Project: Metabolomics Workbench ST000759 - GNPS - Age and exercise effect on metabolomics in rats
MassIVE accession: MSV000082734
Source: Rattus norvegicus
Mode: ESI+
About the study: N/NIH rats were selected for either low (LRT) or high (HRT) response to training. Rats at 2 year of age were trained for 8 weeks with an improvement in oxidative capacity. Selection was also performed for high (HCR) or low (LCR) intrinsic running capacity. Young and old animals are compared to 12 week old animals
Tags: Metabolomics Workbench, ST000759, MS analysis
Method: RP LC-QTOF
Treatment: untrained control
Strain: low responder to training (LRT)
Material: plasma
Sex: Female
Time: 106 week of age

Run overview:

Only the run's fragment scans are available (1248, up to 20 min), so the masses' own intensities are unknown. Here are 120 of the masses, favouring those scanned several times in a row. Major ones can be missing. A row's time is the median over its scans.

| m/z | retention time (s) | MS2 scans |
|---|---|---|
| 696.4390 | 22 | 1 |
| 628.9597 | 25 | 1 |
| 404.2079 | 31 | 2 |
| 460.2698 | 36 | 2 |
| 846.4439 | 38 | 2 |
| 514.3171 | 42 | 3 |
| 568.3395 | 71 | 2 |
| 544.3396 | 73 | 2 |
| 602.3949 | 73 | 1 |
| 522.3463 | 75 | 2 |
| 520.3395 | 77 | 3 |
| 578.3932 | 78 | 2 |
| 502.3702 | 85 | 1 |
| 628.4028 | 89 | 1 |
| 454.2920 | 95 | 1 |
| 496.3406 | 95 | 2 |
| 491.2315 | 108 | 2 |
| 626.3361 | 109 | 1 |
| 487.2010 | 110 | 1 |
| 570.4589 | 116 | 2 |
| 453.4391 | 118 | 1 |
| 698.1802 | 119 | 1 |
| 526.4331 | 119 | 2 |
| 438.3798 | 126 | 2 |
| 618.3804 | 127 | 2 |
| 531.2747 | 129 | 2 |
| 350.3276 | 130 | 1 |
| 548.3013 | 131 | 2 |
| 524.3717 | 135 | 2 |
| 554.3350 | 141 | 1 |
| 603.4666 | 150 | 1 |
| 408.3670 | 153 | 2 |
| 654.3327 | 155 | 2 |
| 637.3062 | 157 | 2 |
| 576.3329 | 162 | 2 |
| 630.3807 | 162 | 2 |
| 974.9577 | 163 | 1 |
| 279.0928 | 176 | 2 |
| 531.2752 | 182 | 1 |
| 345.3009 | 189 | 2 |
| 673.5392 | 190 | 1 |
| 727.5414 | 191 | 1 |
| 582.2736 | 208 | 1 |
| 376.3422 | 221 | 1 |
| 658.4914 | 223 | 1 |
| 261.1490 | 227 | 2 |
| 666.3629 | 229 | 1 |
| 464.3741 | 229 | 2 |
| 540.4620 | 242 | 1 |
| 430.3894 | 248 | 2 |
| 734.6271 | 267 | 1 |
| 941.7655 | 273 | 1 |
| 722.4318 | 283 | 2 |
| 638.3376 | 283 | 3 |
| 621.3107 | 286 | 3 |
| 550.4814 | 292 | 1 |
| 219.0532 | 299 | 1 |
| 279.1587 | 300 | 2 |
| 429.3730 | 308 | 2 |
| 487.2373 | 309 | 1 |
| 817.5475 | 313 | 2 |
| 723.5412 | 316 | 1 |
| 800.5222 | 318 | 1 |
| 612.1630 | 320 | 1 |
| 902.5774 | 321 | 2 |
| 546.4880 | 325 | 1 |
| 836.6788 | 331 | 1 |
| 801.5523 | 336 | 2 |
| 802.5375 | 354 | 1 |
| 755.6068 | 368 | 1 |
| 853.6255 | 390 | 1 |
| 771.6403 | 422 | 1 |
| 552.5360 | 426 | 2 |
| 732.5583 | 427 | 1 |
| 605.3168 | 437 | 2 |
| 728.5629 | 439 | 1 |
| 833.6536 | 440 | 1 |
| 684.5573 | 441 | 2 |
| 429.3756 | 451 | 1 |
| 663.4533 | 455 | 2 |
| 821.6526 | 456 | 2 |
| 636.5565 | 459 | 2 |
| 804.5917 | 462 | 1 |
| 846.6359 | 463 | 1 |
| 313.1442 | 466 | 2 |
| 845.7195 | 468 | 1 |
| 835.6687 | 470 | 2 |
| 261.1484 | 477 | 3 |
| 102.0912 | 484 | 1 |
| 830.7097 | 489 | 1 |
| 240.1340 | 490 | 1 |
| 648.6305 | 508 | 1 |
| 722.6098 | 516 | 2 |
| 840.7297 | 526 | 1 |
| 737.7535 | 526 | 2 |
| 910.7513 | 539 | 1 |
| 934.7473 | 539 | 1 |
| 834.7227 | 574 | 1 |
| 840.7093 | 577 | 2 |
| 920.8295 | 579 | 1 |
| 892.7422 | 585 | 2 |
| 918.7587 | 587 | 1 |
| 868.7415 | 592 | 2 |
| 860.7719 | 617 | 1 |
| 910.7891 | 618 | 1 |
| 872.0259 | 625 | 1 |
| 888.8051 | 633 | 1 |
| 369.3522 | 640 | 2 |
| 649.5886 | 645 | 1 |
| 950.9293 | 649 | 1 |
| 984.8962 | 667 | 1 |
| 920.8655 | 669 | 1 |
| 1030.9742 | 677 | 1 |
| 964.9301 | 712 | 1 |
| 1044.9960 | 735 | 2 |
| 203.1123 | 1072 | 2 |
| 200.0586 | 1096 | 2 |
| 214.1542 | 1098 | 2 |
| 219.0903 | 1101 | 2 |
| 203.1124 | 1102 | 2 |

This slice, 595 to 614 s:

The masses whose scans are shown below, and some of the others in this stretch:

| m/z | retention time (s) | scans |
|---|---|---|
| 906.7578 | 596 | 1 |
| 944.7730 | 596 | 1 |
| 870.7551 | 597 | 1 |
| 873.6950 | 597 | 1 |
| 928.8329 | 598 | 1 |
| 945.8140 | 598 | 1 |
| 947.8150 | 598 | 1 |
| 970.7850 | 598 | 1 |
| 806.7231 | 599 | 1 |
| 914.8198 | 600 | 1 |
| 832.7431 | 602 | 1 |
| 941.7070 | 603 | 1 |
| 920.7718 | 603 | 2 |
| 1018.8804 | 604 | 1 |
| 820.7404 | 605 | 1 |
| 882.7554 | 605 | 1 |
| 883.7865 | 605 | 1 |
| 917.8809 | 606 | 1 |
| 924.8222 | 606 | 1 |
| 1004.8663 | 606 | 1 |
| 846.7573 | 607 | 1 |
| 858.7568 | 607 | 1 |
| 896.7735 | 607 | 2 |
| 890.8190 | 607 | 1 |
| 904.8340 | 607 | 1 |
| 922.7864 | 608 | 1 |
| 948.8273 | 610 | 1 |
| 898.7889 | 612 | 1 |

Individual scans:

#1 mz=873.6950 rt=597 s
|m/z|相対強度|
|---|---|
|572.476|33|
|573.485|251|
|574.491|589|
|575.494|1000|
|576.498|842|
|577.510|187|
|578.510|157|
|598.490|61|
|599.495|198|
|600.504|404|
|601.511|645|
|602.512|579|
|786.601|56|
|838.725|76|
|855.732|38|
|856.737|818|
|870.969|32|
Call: The ion is C55H94NaO6+. This ion alone may not settle the call.

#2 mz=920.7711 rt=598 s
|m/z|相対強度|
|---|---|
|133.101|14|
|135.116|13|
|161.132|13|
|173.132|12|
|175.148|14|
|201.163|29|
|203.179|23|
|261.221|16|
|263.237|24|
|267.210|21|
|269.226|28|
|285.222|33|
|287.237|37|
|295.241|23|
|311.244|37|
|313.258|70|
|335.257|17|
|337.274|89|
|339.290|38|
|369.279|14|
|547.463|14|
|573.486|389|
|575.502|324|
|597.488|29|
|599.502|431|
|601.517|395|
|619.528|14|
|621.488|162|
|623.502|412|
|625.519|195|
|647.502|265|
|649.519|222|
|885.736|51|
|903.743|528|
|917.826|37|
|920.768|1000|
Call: [M+NH4]+ of TG 56:8, C59H98O6 (rule-based lipid annotation). Sum composition; the individual chains are not resolved.
Peak assignments:
- 201.163 C15H21+
- 203.179 C15H23+
- 263.237 C18H31O+
- 269.226 C20H29+
- 285.222 C20H29O+
- 287.237 C20H31O+
- 295.241 C22H31+
- 337.274 C21H37O3+
- 339.290 C21H39O3+
- 573.486 C37H65O4+
- 575.502 C37H67O4+
- 597.488 C39H65O4+
- 599.502 C39H67O4+
- 601.517 C39H69O4+
- 621.488 C41H65O4+
- 623.502 C41H67O4+
- 625.519 C41H69O4+
- 647.502 C43H67O4+
- 649.519 C43H69O4+
- 885.736 C59H97O5+ (loss of H2O + NH3)
- 903.743 C59H99O6+ (loss of NH3)
- 920.768 C59H102NO6+ (precursor)

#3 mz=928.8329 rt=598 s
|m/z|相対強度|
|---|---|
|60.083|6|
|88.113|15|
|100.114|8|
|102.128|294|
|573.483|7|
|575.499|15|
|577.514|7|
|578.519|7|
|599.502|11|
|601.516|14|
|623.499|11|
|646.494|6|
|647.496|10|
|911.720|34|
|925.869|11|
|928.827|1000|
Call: Low-mass fragments fit 102.128 C6H16N+, 88.113 C5H14N+. No confident formula. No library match.

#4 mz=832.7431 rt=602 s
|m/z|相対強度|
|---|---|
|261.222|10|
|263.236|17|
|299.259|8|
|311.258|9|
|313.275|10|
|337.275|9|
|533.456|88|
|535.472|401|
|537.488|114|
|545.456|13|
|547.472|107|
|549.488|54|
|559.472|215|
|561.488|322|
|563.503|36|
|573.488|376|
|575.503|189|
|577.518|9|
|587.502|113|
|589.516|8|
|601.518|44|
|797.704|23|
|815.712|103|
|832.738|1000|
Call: [M+NH4]+ of TG 49:3, C52H94O6 (rule-based lipid annotation). Only the total of carbons and double bonds is known.
Peak assignments:
- 263.236 C18H31O+
- 533.456 C34H61O4+
- 535.472 C34H63O4+
- 537.488 C34H65O4+
- 547.472 C35H63O4+
- 549.488 C35H65O4+
- 559.472 C36H63O4+
- 561.488 C36H65O4+
- 563.503 C36H67O4+
- 573.488 C37H65O4+
- 575.503 C37H67O4+
- 587.502 C38H67O4+
- 601.518 C39H69O4+
- 797.704 C52H93O5+ (loss of H2O + NH3)
- 815.712 C52H95O6+ (loss of NH3)
- 832.738 C52H98NO6+ (precursor)

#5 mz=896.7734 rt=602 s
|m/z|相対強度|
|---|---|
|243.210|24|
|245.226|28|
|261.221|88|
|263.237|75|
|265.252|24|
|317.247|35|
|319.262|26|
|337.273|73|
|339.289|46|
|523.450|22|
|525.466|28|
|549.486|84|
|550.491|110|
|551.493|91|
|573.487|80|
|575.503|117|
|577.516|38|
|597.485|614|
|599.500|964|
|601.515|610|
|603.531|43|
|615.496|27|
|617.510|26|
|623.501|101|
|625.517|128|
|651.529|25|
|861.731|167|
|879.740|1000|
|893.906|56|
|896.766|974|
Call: Level 3: TG 54:6 | C57H98O6 | [M+NH4]+.
Peak assignments:
- 261.221 C18H29O+
- 263.237 C18H31O+
- 337.273 C21H37O3+
- 339.289 C21H39O3+
- 549.486 C35H65O4+
- 573.487 C37H65O4+
- 575.503 C37H67O4+
- 597.485 C39H65O4+
- 599.500 C39H67O4+
- 603.531 C39H71O4+
- 623.501 C41H67O4+
- 625.517 C41H69O4+
- 861.731 C57H97O5+ (loss of H2O + NH3)
- 879.740 C57H99O6+ (loss of NH3)
- 896.766 C57H102NO6+ (precursor)

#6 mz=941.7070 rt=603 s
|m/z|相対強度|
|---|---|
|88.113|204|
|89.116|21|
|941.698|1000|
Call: Comes out with scan 2, and the two masses fit one molecule, C59H98O6, as [M+NH4]+ there and [M+K]+ here. That would make the ion C59H98KO6+.

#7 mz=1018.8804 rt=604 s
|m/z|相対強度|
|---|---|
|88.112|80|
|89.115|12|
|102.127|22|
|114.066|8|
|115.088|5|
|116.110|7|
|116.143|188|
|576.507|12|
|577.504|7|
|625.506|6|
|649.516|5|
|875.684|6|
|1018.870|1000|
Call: Low-mass fragments fit 116.143 C7H18N+, 102.127 C6H16N+, 88.112 C5H14N+. No confident formula. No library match.

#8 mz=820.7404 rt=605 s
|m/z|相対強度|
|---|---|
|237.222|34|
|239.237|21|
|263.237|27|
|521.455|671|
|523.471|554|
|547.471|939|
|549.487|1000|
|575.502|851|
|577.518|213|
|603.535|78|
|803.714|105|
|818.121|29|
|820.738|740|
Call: [M+NH4]+ of TG 48:2, C51H94O6 (rule-based lipid annotation).
Peak assignments:
- 521.455 C33H61O4+
- 523.471 C33H63O4+
- 547.471 C35H63O4+
- 549.487 C35H65O4+
- 575.502 C37H67O4+
- 577.518 C37H69O4+
- 603.535 C39H71O4+
- 803.714 C51H95O6+ (loss of NH3)
- 820.738 C51H98NO6+ (precursor)

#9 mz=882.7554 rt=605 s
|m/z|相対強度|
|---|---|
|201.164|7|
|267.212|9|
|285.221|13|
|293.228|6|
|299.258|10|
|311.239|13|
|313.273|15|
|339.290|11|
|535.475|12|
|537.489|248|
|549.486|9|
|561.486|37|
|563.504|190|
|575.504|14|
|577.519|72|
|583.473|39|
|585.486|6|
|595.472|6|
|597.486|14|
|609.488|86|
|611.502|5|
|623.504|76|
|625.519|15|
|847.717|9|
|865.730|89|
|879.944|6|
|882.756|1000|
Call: [M+NH4]+ of TG 53:6, C56H96O6 (rule-based lipid annotation). Sum composition; the individual chains are not resolved.
Peak assignments:
- 285.221 C20H29O+
- 299.258 C18H35O3+
- 311.239 C22H31O+
- 313.273 C19H37O3+
- 339.290 C21H39O3+
- 537.489 C34H65O4+
- 561.486 C36H65O4+
- 563.504 C36H67O4+
- 575.504 C37H67O4+
- 577.519 C37H69O4+
- 583.473 C38H63O4+
- 597.486 C39H65O4+
- 609.488 C40H65O4+
- 623.504 C41H67O4+
- 625.519 C41H69O4+
- 865.730 C56H97O6+ (loss of NH3)
- 882.756 C56H100NO6+ (precursor)

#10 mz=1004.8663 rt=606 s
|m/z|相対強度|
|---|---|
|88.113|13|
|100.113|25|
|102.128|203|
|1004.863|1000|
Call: Best ion formula, uncertain: C63H115NNaO6+. This ion alone may not settle the call. Confidence 0.52.
Peak assignments:
- 88.113 C5H14N+
- 100.113 C6H14N+
- 102.128 C6H16N+
- 1004.863 C63H115NNaO6+ (precursor)

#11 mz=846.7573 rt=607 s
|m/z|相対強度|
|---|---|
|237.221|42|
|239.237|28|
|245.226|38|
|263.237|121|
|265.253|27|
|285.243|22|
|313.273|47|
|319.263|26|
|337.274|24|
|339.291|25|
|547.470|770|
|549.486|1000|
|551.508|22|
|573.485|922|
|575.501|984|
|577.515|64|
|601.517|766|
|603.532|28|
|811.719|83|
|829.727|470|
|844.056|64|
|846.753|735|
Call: Lipid: TG 50:3 (C53H96O6, [M+NH4]+).
Peak assignments:
- 237.221 C16H29O+
- 263.237 C18H31O+
- 313.273 C19H37O3+
- 547.470 C35H63O4+
- 549.486 C35H65O4+
- 573.485 C37H65O4+
- 575.501 C37H67O4+
- 601.517 C39H69O4+
- 811.719 C53H95O5+ (loss of H2O + NH3)
- 829.727 C53H97O6+ (loss of NH3)
- 846.753 C53H100NO6+ (precursor)

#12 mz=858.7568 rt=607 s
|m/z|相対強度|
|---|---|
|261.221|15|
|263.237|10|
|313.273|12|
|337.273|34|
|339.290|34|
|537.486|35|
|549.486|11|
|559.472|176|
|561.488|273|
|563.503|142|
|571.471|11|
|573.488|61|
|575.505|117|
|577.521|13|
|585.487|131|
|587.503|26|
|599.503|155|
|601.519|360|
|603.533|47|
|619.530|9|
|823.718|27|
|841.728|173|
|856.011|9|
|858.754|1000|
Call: Lipid: TG 51:4 (C54H96O6, [M+NH4]+).
Peak assignments:
- 261.221 C18H29O+
- 337.273 C21H37O3+
- 339.290 C21H39O3+
- 537.486 C34H65O4+
- 559.472 C36H63O4+
- 561.488 C36H65O4+
- 563.503 C36H67O4+
- 573.488 C37H65O4+
- 575.505 C37H67O4+
- 585.487 C38H65O4+
- 587.503 C38H67O4+
- 599.503 C39H67O4+
- 601.519 C39H69O4+
- 603.533 C39H71O4+
- 823.718 C54H95O5+ (loss of H2O + NH3)
- 841.728 C54H97O6+ (loss of NH3)
- 858.754 C54H100NO6+ (precursor)

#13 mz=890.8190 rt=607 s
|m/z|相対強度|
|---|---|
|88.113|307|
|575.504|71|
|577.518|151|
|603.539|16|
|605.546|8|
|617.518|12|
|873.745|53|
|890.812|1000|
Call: The ion is C56H108NO6+. Confidence 1.00. Class: Glycerolipids.
Peak assignments:
- 575.504 C37H67O4+
- 577.518 C37H69O4+
- 603.539 C39H71O4+
- 890.812 C56H108NO6+ (precursor)

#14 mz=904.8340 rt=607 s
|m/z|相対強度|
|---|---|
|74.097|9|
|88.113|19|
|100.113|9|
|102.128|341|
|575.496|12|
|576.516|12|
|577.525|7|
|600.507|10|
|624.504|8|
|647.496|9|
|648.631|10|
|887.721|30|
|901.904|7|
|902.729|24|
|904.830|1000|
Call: Best ion formula, uncertain: C57H110NO6+. A better scan would help confirm this. Confidence 0.70.

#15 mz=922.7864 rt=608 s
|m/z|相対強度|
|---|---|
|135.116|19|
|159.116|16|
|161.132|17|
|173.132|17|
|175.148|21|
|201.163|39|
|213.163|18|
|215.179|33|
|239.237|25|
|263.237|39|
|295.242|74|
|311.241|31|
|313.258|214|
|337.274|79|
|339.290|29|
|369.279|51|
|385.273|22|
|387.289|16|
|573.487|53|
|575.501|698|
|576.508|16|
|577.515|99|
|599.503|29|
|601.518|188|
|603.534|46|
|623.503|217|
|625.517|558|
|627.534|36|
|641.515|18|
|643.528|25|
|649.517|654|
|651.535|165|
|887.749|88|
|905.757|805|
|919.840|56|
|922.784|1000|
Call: Level 3: TG 56:7 | C59H100O6 | [M+NH4]+.
Peak assignments:
- 201.163 C15H21+
- 215.179 C16H23+
- 263.237 C18H31O+
- 295.242 C22H31+
- 337.274 C21H37O3+
- 369.279 C25H37O2+
- 573.487 C37H65O4+
- 575.501 C37H67O4+
- 601.518 C39H69O4+
- 603.534 C39H71O4+
- 623.503 C41H67O4+
- 625.517 C41H69O4+
- 627.534 C41H71O4+
- 649.517 C43H69O4+
- 651.535 C43H71O4+
- 887.749 C59H99O5+ (loss of H2O + NH3)
- 905.757 C59H101O6+ (loss of NH3)
- 922.784 C59H104NO6+ (precursor)

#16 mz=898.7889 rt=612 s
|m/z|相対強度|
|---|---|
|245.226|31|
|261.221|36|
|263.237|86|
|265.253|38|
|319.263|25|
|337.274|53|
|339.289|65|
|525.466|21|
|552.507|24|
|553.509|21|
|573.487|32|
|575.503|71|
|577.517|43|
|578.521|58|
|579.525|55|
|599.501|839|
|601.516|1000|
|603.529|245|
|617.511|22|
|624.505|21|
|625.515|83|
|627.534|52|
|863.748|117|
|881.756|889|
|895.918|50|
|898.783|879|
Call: Level 3: TG 54:5 | C57H100O6 | [M+NH4]+. Only the total of carbons and double bonds is known.
Peak assignments:
- 263.237 C18H31O+
- 337.274 C21H37O3+
- 339.289 C21H39O3+
- 575.503 C37H67O4+
- 577.517 C37H69O4+
- 599.501 C39H67O4+
- 601.516 C39H69O4+
- 627.534 C41H71O4+
- 863.748 C57H99O5+ (loss of H2O + NH3)
- 881.756 C57H101O6+ (loss of NH3)
- 898.783 C57H104NO6+ (precursor)

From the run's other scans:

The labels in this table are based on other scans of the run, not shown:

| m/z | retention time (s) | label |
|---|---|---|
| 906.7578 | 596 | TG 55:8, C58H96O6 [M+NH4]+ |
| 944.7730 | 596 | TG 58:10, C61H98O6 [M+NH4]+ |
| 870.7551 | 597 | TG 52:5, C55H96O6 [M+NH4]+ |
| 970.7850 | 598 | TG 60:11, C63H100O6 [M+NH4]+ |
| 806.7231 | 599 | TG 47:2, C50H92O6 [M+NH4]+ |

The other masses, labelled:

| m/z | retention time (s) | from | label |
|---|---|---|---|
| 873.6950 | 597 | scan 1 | probably C55H94NaO6+ |
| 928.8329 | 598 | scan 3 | not assigned |
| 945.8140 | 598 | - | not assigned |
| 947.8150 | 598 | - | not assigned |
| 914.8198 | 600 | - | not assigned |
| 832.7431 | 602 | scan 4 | TG 49:3, C52H94O6 [M+NH4]+ |
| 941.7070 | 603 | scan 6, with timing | probably [M+K]+ of the molecule that gives 920.7718 (TG 56:8) |
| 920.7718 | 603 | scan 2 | TG 56:8, C59H98O6 [M+NH4]+ |
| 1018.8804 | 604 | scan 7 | not assigned |
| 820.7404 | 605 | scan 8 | TG 48:2, C51H94O6 [M+NH4]+ |
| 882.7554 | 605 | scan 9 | TG 53:6, C56H96O6 [M+NH4]+ |
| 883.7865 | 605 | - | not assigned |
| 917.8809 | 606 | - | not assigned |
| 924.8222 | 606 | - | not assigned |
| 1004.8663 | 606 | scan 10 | tentatively C63H115NNaO6+ |
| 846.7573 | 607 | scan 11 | TG 50:3, C53H96O6 [M+NH4]+ |
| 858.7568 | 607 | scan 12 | TG 51:4, C54H96O6 [M+NH4]+ |
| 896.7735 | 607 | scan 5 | TG 54:6, C57H98O6 [M+NH4]+ |
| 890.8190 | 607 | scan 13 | C56H108NO6+ |
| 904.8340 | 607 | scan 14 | tentatively C57H110NO6+ |
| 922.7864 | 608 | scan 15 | TG 56:7, C59H100O6 [M+NH4]+ |
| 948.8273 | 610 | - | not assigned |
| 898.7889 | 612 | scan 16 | TG 54:5, C57H100O6 [M+NH4]+ |

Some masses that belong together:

- At 603 s, 2 masses probably come from one molecule, TG 56:8 (C59H98O6): 920.7718 [M+NH4]+ and 941.7070 [M+K]+.